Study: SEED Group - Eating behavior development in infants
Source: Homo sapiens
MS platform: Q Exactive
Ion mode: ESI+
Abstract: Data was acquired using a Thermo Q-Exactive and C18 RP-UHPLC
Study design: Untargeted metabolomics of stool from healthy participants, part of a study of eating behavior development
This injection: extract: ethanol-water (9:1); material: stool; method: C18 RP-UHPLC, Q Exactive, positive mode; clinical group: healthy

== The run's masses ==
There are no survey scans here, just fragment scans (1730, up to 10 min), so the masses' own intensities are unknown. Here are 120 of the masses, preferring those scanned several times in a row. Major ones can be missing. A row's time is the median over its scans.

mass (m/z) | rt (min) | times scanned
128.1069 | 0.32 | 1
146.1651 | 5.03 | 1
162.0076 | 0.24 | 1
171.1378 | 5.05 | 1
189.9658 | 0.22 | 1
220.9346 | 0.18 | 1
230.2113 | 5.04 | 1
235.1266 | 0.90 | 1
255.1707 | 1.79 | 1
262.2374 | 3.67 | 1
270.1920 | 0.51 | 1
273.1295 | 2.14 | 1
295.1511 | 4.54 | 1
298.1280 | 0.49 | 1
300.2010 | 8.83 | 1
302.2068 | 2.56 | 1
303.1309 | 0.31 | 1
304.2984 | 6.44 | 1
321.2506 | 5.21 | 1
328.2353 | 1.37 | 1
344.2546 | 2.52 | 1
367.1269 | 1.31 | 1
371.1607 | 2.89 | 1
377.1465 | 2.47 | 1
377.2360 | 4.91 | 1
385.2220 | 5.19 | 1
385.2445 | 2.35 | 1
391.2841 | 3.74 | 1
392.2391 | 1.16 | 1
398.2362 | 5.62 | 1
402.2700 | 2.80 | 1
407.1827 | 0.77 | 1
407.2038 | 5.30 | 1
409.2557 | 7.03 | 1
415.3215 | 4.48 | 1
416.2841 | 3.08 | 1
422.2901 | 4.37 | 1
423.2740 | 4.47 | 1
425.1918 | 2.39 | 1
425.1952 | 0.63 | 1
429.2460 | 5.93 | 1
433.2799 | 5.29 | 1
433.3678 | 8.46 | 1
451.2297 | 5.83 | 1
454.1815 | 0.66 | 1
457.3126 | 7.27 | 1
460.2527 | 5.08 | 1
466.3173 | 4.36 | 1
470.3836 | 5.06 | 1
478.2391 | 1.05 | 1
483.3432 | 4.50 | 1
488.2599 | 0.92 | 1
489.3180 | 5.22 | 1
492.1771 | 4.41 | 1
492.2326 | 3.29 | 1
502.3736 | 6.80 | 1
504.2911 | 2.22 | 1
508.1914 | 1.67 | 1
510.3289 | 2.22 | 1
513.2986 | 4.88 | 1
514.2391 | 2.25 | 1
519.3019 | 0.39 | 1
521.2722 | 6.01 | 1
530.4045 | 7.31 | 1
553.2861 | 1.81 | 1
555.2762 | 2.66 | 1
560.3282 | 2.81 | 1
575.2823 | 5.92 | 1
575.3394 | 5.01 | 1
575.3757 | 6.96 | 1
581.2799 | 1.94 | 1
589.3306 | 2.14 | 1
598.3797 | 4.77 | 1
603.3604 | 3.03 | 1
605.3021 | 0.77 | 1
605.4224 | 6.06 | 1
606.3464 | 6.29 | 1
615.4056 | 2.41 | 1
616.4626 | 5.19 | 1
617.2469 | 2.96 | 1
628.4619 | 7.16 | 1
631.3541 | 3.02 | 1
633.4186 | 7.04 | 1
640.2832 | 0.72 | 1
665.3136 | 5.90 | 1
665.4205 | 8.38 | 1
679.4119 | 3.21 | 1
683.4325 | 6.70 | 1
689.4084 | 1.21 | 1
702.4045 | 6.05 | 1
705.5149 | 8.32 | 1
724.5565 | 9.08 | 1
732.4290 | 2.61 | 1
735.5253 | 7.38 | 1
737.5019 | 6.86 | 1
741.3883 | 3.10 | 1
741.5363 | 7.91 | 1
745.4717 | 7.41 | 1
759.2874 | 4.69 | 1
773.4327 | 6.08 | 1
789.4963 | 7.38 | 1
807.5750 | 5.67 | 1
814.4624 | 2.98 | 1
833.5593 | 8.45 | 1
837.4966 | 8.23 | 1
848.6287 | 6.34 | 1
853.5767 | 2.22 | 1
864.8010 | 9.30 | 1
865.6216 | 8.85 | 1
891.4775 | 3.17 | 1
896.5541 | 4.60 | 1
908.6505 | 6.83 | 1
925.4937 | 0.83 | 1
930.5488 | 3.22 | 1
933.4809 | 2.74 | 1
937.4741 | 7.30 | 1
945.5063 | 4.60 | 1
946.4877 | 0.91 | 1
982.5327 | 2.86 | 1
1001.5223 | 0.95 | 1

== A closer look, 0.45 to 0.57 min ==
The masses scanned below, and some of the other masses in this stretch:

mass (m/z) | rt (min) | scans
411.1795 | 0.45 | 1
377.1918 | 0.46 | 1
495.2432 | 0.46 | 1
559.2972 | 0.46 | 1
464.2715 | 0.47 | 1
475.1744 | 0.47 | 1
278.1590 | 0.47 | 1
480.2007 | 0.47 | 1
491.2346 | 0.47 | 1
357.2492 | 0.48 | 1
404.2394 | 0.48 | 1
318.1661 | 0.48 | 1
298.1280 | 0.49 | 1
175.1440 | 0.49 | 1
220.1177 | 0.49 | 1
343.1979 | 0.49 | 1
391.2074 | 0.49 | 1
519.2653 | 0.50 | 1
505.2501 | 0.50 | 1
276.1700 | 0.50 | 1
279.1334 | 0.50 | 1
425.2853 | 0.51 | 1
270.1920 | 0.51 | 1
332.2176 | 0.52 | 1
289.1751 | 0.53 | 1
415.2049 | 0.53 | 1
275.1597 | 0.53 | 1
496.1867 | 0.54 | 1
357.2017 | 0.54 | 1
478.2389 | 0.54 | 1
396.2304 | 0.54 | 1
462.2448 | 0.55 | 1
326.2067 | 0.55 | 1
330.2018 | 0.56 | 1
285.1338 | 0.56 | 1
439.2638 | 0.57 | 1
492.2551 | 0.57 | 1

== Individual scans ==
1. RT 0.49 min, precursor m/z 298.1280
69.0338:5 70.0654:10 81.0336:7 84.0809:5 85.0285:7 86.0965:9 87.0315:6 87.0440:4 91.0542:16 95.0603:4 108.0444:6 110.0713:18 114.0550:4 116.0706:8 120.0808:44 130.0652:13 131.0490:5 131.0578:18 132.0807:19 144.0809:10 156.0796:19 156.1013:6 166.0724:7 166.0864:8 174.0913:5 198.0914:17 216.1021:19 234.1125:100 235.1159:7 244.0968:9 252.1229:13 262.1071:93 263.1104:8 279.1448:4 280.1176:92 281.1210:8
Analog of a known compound (O=CC(NC(Cc1ccccc1)C(=O)O)C(O)C(O)C(O)CO); mass difference -30.0106, -CH2O. Formula C14H19NO6, [M+H]+. The link is tentative.
Peaks: 69.0338 = C4H5O+; 85.0285 = C4H5O2+; 87.0440 = C4H7O2+; 91.0542 = C7H7+; 114.0550 = C5H8NO2+; 120.0808 = C8H10N+; 130.0652 = C9H8N+; 131.0490 = C9H7O+; 132.0807 = C9H10N+; 144.0809 = C10H10N+; 166.0864 = C9H12NO2+; 174.0913 = C11H12NO+; 198.0914 = C13H12NO+; 216.1021 = C13H14NO2+; 234.1125 = C13H16NO3+; 244.0968 = C14H14NO3+; 252.1229 = C13H18NO4+; 262.1071 = C14H16NO4+; 280.1176 = C14H18NO5+

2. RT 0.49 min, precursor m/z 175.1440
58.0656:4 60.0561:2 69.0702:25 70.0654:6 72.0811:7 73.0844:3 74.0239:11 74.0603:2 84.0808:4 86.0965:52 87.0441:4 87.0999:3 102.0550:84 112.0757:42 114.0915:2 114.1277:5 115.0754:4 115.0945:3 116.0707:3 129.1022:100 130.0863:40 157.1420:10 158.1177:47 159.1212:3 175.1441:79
Ion C8H19N2O2+, likely [M+H]+ of C8H18N2O2; structure open. (p = 0.74).
Possible structures for C8H18N2O2 [M+H]+ (probability): ethyl N-(5-aminopentyl)carbamate, CCOC(=O)NCCCCCN, p=0.13; CC(O)C(=O)NCCCCCN (in silico), p=0.07; other, p=0.80
Peaks: 69.0702 = C5H9+; 70.0654 = C4H8N+; 72.0811 = C4H10N+; 74.0239 = C2H4NO2+; 84.0808 = C5H10N+; 86.0965 = C5H12N+; 87.0441 = C4H7O2+; 102.0550 = C4H8NO2+; 112.0757 = C6H10NO+; 114.1277 = C7H16N+; 129.1022 = C6H13N2O+; 130.0863 = C6H12NO2+; 158.1177 = C8H16NO2+; 175.1441 = C8H19N2O2+ precursor

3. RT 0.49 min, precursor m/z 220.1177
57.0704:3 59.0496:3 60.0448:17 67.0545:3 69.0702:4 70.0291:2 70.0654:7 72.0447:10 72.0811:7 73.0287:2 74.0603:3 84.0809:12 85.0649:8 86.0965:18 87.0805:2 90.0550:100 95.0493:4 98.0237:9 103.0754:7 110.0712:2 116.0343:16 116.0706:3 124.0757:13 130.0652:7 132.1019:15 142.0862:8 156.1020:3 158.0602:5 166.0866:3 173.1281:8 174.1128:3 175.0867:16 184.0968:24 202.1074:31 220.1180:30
[M+H]+ of C9H17NO5. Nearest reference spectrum pantothenic acid, CC(C)(CO)C(O)C(=O)NCCC(=O)O; the fit is partial, so an isomer is as likely.
Peaks: 57.0704 = C4H9+; 59.0496 = C3H7O+; 67.0545 = C5H7+; 69.0702 = C5H9+; 70.0291 = C3H4NO+; 72.0447 = C3H6NO+; 73.0287 = C3H5O2+; 85.0649 = C5H9O+; 86.0965 = C5H12N+; 87.0805 = C5H11O+; 90.0550 = C3H8NO2+; 95.0493 = C6H7O+; 98.0237 = C4H4NO2+; 103.0754 = C5H11O2+; 116.0343 = C4H6NO3+; 124.0757 = C7H10NO+; 142.0862 = C7H12NO2+; 156.1020 = C8H14NO2+; 166.0866 = C9H12NO2+; 174.1128 = C8H16NO3+; 184.0968 = C9H14NO3+; 202.1074 = C9H16NO4+; 220.1180 = C9H18NO5+ precursor

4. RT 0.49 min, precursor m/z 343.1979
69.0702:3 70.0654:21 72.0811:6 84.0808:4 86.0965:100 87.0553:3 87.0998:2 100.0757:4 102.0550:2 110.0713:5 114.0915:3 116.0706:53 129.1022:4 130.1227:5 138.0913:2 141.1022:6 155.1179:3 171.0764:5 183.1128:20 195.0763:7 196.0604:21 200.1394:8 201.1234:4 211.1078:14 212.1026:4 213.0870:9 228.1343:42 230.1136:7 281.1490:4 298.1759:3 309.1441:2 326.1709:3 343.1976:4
Tentatively Leu-Asn-Pro, CC(C)CC(N)C(=O)NC(CC(N)=O)C(=O)N1CCCC1C(=O)O or a related isomer (C15H26N4O5, [M+H]+). (p = 0.52). Class: Polypeptides.
Peaks: 70.0654 = C4H8N+; 72.0811 = C4H10N+; 84.0808 = C5H10N+; 86.0965 = C5H12N+; 110.0713 = C5H8N3+; 116.0706 = C5H10NO2+; 129.1022 = C6H13N2O+; 130.1227 = C7H16NO+; 141.1022 = C7H13N2O+; 171.0764 = C7H11N2O3+; 183.1128 = C9H15N2O2+; 195.0763 = C9H11N2O3+; 196.0604 = C9H10NO4+; 200.1394 = C9H18N3O2+; 211.1078 = C10H15N2O3+; 213.0870 = C9H13N2O4+; 228.1343 = C10H18N3O3+; 230.1136 = C9H16N3O4+; 343.1976 = C15H27N4O5+ precursor

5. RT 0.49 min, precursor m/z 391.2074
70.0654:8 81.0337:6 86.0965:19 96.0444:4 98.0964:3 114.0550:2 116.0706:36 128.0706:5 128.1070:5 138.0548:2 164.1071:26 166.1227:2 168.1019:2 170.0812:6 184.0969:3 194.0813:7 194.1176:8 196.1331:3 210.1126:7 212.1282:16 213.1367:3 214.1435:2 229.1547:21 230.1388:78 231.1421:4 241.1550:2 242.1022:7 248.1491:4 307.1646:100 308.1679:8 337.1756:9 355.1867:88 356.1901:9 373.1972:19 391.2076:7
Ion C17H31N2O8+, likely [M+H]+ of C17H30N2O8; structure open. (p = 0.98).
Possible structures for C17H30N2O8 [M+H]+ (probability): CC(C)CC(NCC(=O)C(O)C(O)C(O)CO)C(=O)N1CCCC1C(=O)O (in silico), p=0.15; other, p=0.85
Peaks: 70.0654 = C4H8N+; 81.0337 = C5H5O+; 86.0965 = C5H12N+; 116.0706 = C5H10NO2+; 128.0706 = C6H10NO2+; 128.1070 = C7H14NO+; 164.1071 = C10H14NO+; 170.0812 = C8H12NO3+; 194.0813 = C10H12NO3+; 194.1176 = C11H16NO2+; 210.1126 = C11H16NO3+; 212.1282 = C11H18NO3+; 229.1547 = C11H21N2O3+; 230.1388 = C11H20NO4+; 242.1022 = C11H16NO5+; 307.1646 = C16H23N2O4+; 337.1756 = C17H25N2O5+; 355.1867 = C17H27N2O6+; 373.1972 = C17H29N2O7+; 391.2076 = C17H31N2O8+ precursor

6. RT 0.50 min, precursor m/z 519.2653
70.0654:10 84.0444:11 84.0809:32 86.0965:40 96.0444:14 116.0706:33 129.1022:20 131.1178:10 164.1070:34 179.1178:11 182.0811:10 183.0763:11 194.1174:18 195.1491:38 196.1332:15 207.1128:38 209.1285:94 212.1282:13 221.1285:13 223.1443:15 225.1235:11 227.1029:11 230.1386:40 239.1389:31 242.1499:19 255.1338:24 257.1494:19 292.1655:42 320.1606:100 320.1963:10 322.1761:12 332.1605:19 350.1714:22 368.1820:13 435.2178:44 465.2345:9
Ion formula probably C22H39N4O10+. This ion alone may not settle the call. (p = 0.76).
Peaks: 70.0654 = C4H8N+; 84.0444 = C4H6NO+; 84.0809 = C5H10N+; 86.0965 = C5H12N+; 96.0444 = C5H6NO+; 116.0706 = C5H10NO2+; 129.1022 = C6H13N2O+; 131.1178 = C6H15N2O+; 164.1070 = C10H14NO+; 179.1178 = C10H15N2O+; 182.0811 = C9H12NO3+; 183.0763 = C8H11N2O3+; 194.1174 = C11H16NO2+; 195.1491 = C11H19N2O+; 196.1332 = C11H18NO2+; 207.1128 = C11H15N2O2+; 209.1285 = C11H17N2O2+; 212.1282 = C11H18NO3+; 221.1285 = C12H17N2O2+; 223.1443 = C12H19N2O2+; 225.1235 = C11H17N2O3+; 227.1029 = C10H15N2O4+; 230.1386 = C11H20NO4+; 239.1389 = C12H19N2O3+; 242.1499 = C11H20N3O3+; 255.1338 = C12H19N2O4+; 257.1494 = C12H21N2O4+; 292.1655 = C15H22N3O3+; 320.1606 = C18H24O5+•; 320.1963 = C17H26N3O3+; 322.1761 = C16H24N3O4+; 332.1605 = C19H24O5+•; 350.1714 = C19H26O6+•; 368.1820 = C17H26N3O6+; 465.2345 = C22H33N4O7+

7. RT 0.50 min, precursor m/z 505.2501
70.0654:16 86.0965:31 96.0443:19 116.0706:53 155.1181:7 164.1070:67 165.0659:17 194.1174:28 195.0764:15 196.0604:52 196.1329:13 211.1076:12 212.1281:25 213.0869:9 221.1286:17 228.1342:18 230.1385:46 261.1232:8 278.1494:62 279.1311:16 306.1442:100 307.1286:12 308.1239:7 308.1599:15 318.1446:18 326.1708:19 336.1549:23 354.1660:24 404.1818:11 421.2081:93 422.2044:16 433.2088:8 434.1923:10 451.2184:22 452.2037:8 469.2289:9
Ion formula probably C21H37N4O10+. (p = 0.64).
Peaks: 70.0654 = C4H8N+; 86.0965 = C5H12N+; 96.0443 = C5H6NO+; 116.0706 = C5H10NO2+; 155.1181 = C8H15N2O+; 164.1070 = C10H14NO+; 165.0659 = C8H9N2O2+; 194.1174 = C11H16NO2+; 195.0764 = C9H11N2O3+; 196.0604 = C9H10NO4+; 196.1329 = C11H18NO2+; 211.1076 = C10H15N2O3+; 212.1281 = C11H18NO3+; 213.0869 = C9H13N2O4+; 221.1286 = C12H17N2O2+; 228.1342 = C10H18N3O3+; 230.1385 = C11H20NO4+; 261.1232 = C14H17N2O3+; 278.1494 = C14H20N3O3+; 308.1599 = C15H22N3O4+; 318.1446 = C18H22O5+•; 326.1708 = C15H24N3O5+; 354.1660 = C16H24N3O6+; 404.1818 = C20H26N3O6+; 434.1923 = C21H28N3O7+; 451.2184 = C21H31N4O7+; 452.2037 = C21H30N3O8+; 469.2289 = C21H33N4O8+

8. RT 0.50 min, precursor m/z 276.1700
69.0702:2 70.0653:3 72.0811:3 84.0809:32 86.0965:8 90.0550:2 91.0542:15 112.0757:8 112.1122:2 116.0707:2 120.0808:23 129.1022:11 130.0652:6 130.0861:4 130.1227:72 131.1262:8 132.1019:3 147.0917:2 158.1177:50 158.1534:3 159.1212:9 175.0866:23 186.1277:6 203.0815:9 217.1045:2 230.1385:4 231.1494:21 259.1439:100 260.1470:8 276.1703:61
Composition C15H22N3O2+; not identified further. (p = 1.00). Class: Carboxylic acids and derivatives.
Possible structures for C15H21N3O2 [M+H]+ (probability): 3-(4-aminobutyl)-6-benzylpiperazine-2,5-dione, NCCCCC1NC(=O)C(Cc2ccccc2)NC1=O, p=0.41; other, p=0.59
Peaks: 84.0809 = C5H10N+; 86.0965 = C5H12N+; 91.0542 = C7H7+; 112.0757 = C6H10NO+; 120.0808 = C8H10N+; 129.1022 = C6H13N2O+; 130.0652 = C9H8N+; 130.0861 = C6H12NO2+; 130.1227 = C7H16NO+; 158.1177 = C8H16NO2+; 175.0866 = C10H11N2O+; 186.1277 = C13H16N+; 203.0815 = C11H11N2O2+; 231.1494 = C14H19N2O+; 259.1439 = C15H19N2O2+; 276.1703 = C15H22N3O2+ precursor

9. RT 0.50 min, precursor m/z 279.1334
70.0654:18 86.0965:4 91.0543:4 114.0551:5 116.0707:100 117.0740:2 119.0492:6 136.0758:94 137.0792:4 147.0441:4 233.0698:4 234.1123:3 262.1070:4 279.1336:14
Putatively tyrosyl-proline (C14H18N2O4, [M+H]+): NC(Cc1ccc(O)cc1)C(=O)N1CCCC1C(=O)O A positional isomer or stereoisomer could give the same spectrum.
Peaks: 70.0654 = C4H8N+ pyrrolinium (proline/pyrrolidine immonium); 86.0965 = C5H12N+; 91.0543 = C7H7+ benzyl/tropylium; 114.0551 = C5H8NO2+ (piece *N1CCCC1C(=O)O); 116.0707 = C5H10NO2+ (piece *N1CCCC1C(=O)O); 119.0492 = C8H7O+; 136.0758 = C8H10NO+ tyrosine immonium; 147.0441 = C9H7O2+; 234.1123 = C13H16NO3+; 262.1070 = C14H16NO4+; 279.1336 = C14H19N2O4+ precursor

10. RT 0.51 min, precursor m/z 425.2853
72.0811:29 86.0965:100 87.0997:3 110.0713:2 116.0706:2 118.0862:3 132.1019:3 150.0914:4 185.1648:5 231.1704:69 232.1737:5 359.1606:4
Fragments with one fitting formula: 86.0965 C5H12N+, 72.0811 C4H10N+. Tentative formulas, best first: C19H41N2O8+ 0.10.

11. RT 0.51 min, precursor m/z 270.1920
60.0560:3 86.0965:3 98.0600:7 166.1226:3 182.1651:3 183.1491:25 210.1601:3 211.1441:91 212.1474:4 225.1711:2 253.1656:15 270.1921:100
Tentatively cyclo(L-Leu-Arg), CC(C)CC1NC(=O)C(CCCNC(=N)N)NC1=O or a related isomer (C12H23N5O2, [M+H]+). (p = 0.51).
Possible structures for C12H23N5O2 [M+H]+ (probability): cyclo(L-Leu-Arg), CC(C)CC1NC(=O)C(CCCNC(=N)N)NC1=O, p=0.36; CCC(C)C1NC(=O)C(CCCNC(=N)N)NC1=O (in silico), p=0.08; other, p=0.56
Peaks: 98.0600 = C5H8NO+; 183.1491 = C10H19N2O+; 211.1441 = C11H19N2O2+; 253.1656 = C12H21N4O2+; 270.1921 = C12H24N5O2+ precursor

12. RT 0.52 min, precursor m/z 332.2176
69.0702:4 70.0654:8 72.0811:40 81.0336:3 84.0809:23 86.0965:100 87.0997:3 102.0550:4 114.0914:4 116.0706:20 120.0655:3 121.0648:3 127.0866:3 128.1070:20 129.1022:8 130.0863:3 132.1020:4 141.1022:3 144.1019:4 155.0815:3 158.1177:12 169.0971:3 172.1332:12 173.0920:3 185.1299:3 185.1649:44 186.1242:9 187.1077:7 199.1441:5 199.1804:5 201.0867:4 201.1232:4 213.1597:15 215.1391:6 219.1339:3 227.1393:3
Ion C15H30N3O5+, likely [M+H]+ of C15H29N3O5; structure open. (p = 0.93).
Possible structures for C15H29N3O5 [M+H]+ (probability): Leu-Val-Thr, CC(C)CC(N)C(=O)NC(C(=O)NC(C(=O)O)C(C)O)C(C)C, p=0.08; Ile-Val-Thr, CCC(C)C(N)C(=O)NC(C(=O)NC(C(=O)O)C(C)O)C(C)C, p=0.03; other, p=0.89
Peaks: 69.0702 = C5H9+; 70.0654 = C4H8N+; 72.0811 = C4H10N+; 84.0809 = C5H10N+; 86.0965 = C5H12N+; 102.0550 = C4H8NO2+; 116.0706 = C5H10NO2+; 128.1070 = C7H14NO+; 129.1022 = C6H13N2O+; 144.1019 = C7H14NO2+; 158.1177 = C8H16NO2+; 172.1332 = C9H18NO2+; 185.1649 = C10H21N2O+; 186.1242 = C8H16N3O2+; 187.1077 = C8H15N2O3+; 199.1441 = C10H19N2O2+; 199.1804 = C11H23N2O+; 213.1597 = C11H21N2O2+; 215.1391 = C10H19N2O3+

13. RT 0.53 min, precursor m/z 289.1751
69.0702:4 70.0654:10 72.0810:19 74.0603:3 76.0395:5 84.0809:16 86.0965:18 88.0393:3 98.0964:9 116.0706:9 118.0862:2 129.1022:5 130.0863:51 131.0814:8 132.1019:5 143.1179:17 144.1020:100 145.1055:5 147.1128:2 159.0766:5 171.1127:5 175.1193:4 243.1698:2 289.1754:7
Ion C13H25N2O5+, likely [M+H]+ of C13H24N2O5; structure open. (p = 0.74).
Peaks: 69.0702 = C5H9+; 70.0654 = C4H8N+; 72.0810 = C4H10N+; 76.0395 = C2H6NO2+; 84.0809 = C5H10N+; 86.0965 = C5H12N+; 98.0964 = C6H12N+; 116.0706 = C5H10NO2+; 129.1022 = C6H13N2O+; 130.0863 = C6H12NO2+; 131.0814 = C5H11N2O2+; 132.1019 = C6H14NO2+; 143.1179 = C7H15N2O+; 144.1020 = C7H14NO2+; 159.0766 = C6H11N2O3+; 171.1127 = C8H15N2O2+; 289.1754 = C13H25N2O5+ precursor

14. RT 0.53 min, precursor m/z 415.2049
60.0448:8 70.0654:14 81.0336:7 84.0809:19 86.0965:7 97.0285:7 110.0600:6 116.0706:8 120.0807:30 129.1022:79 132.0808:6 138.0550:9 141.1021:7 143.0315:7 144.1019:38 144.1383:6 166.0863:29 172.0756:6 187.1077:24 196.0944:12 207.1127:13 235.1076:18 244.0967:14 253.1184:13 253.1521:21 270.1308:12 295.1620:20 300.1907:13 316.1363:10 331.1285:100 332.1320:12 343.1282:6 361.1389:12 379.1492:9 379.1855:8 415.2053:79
Ion C17H32N2NaO8+, likely [M+Na]+ of C17H32N2O8; structure open. (p = 0.80).
Peaks: 60.0448 = C2H6NO+; 70.0654 = C4H8N+; 81.0336 = C5H5O+; 84.0809 = C5H10N+; 86.0965 = C5H12N+; 97.0285 = C5H5O2+; 110.0600 = C6H8NO+; 116.0706 = C5H10NO2+; 120.0807 = C8H10N+; 129.1022 = C6H13N2O+; 132.0808 = C9H10N+; 138.0550 = C7H8NO2+; 141.1021 = C7H13N2O+; 143.0315 = C4H8NaO4+; 144.1019 = C7H14NO2+; 144.1383 = C8H18NO+; 166.0863 = C9H12NO2+; 172.0756 = C11H10NO+; 187.1077 = C8H15N2O3+; 196.0944 = C8H15NNaO3+; 207.1127 = C11H15N2O2+; 244.0967 = C14H14NO3+; 253.1521 = C11H22N2NaO3+; 270.1308 = C11H21NNaO5+; 295.1620 = C13H24N2NaO4+; 316.1363 = C12H23NNaO7+; 415.2053 = C17H32N2NaO8+ precursor

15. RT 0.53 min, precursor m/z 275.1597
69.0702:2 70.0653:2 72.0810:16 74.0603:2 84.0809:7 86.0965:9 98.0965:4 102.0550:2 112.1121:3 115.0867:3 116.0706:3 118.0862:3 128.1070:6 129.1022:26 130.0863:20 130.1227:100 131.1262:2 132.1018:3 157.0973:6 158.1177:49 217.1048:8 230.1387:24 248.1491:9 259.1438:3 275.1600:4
Ion C12H23N2O5+, likely [M+H]+ of C12H22N2O5; structure open. (p = 0.99).
Peaks: 72.0810 = C4H10N+; 84.0809 = C5H10N+; 86.0965 = C5H12N+; 128.1070 = C7H14NO+; 129.1022 = C6H13N2O+; 130.0863 = C6H12NO2+; 130.1227 = C7H16NO+; 157.0973 = C7H13N2O2+; 158.1177 = C8H16NO2+; 230.1387 = C11H20NO4+; 248.1491 = C11H22NO5+; 275.1600 = C12H23N2O5+ precursor

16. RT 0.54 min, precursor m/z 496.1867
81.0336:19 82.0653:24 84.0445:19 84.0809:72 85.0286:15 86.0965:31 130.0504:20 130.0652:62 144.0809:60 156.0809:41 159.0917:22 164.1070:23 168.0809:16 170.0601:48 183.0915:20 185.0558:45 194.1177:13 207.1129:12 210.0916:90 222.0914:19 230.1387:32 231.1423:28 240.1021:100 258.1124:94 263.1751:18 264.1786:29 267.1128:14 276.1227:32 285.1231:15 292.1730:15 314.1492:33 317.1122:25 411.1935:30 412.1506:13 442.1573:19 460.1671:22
Ion formula probably C29H26N3O5+. (p = 0.58).
Possible structures for C29H25N3O5 [M+H]+ (probability): Cc1ccc(N2C(=O)C3C(c4ccccc4O)NC(Cc4c[nH]c5ccccc45)(C(=O)O)C3C2=O)cc1, p=0.13; Cc1cccc(N2C(=O)C3C(c4ccccc4O)NC(Cc4c[nH]c5ccccc45)(C(=O)O)C3C2=O)c1, p=0.07; other, p=0.80
Peaks: 81.0336 = C5H5O+; 82.0653 = C5H8N+; 84.0445 = C4H6NO+; 84.0809 = C5H10N+; 85.0286 = C4H5O2+; 86.0965 = C5H12N+; 130.0504 = C5H8NO3+; 130.0652 = C9H8N+; 144.0809 = C10H10N+; 156.0809 = C11H10N+; 159.0917 = C10H11N2+; 164.1070 = C10H14NO+; 168.0809 = C12H10N+; 170.0601 = C11H8NO+; 183.0915 = C12H11N2+; 185.0558 = C7H9N2O4+; 194.1177 = C11H16NO2+; 207.1129 = C11H15N2O2+; 210.0916 = C14H12NO+; 222.0914 = C15H12NO+; 240.1021 = C15H14NO2+; 258.1124 = C15H16NO3+; 267.1128 = C16H15N2O2+; 276.1227 = C15H18NO4+; 285.1231 = C16H17N2O3+; 314.1492 = C17H20N3O3+; 317.1122 = C16H17N2O5+; 411.1935 = C26H25N3O2+•; 442.1573 = C29H20N3O2+; 460.1671 = C29H22N3O3+

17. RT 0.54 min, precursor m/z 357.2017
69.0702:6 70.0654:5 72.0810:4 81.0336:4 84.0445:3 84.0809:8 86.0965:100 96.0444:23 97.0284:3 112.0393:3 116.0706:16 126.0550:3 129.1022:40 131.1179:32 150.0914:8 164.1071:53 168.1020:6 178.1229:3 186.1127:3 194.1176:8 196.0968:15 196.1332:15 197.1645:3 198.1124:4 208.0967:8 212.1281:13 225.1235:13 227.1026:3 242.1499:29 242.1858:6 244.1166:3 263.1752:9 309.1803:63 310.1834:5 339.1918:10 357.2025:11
Ion formula probably C17H29N2O6+. (p = 0.53).
Peaks: 69.0702 = C5H9+; 70.0654 = C4H8N+; 72.0810 = C4H10N+; 81.0336 = C5H5O+; 84.0809 = C5H10N+; 86.0965 = C5H12N+; 96.0444 = C5H6NO+; 116.0706 = C5H10NO2+; 129.1022 = C6H13N2O+; 131.1179 = C6H15N2O+; 150.0914 = C9H12NO+; 164.1071 = C10H14NO+; 168.1020 = C9H14NO2+; 194.1176 = C11H16NO2+; 196.0968 = C10H14NO3+; 196.1332 = C11H18NO2+; 198.1124 = C10H16NO3+; 208.0967 = C11H14NO3+; 212.1281 = C11H18NO3+; 225.1235 = C11H17N2O3+; 263.1752 = C15H23N2O2+; 309.1803 = C16H25N2O4+; 339.1918 = C17H27N2O5+; 357.2025 = C17H29N2O6+ precursor

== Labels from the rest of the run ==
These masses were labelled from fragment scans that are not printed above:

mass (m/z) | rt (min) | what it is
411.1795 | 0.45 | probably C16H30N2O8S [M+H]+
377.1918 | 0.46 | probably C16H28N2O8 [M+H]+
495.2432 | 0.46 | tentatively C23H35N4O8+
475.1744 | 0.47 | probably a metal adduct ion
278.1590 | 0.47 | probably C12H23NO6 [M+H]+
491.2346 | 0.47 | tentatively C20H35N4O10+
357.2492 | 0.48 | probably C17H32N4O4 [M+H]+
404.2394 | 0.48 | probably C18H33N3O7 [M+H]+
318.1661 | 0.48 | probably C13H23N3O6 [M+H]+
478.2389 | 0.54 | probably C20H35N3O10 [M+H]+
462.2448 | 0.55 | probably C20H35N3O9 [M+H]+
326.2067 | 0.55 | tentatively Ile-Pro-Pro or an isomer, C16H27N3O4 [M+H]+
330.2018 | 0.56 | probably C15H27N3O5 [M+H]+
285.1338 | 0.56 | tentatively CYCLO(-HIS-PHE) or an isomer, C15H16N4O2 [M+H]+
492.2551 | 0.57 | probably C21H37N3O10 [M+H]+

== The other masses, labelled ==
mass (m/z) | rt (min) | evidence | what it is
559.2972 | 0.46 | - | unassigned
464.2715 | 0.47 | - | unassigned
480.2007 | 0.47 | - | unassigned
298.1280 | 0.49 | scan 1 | probably C14H19NO6 [M+H]+
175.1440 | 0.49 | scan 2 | probably C8H18N2O2 [M+H]+
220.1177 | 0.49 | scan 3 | tentatively pantothenic acid or an isomer, C9H17NO5 [M+H]+
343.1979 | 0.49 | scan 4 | tentatively Leu-Asn-Pro or an isomer, C15H26N4O5 [M+H]+
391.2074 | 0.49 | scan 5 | probably C17H30N2O8 [M+H]+
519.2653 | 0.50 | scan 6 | tentatively C22H39N4O10+
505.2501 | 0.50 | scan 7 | tentatively C21H37N4O10+
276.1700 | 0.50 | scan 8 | C15H22N3O2+
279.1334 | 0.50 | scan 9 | putatively tyrosyl-proline, C14H18N2O4 [M+H]+
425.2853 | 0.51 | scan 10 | unassigned
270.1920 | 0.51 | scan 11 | tentatively cyclo(L-Leu-Arg) or an isomer, C12H23N5O2 [M+H]+
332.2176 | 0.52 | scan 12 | probably C15H29N3O5 [M+H]+
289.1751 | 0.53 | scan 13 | probably C13H24N2O5 [M+H]+
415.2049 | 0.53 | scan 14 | probably C17H32N2O8 [M+Na]+
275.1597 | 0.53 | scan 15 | probably C12H22N2O5 [M+H]+
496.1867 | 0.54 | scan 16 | tentatively C29H26N3O5+
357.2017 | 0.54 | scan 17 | tentatively C17H29N2O6+
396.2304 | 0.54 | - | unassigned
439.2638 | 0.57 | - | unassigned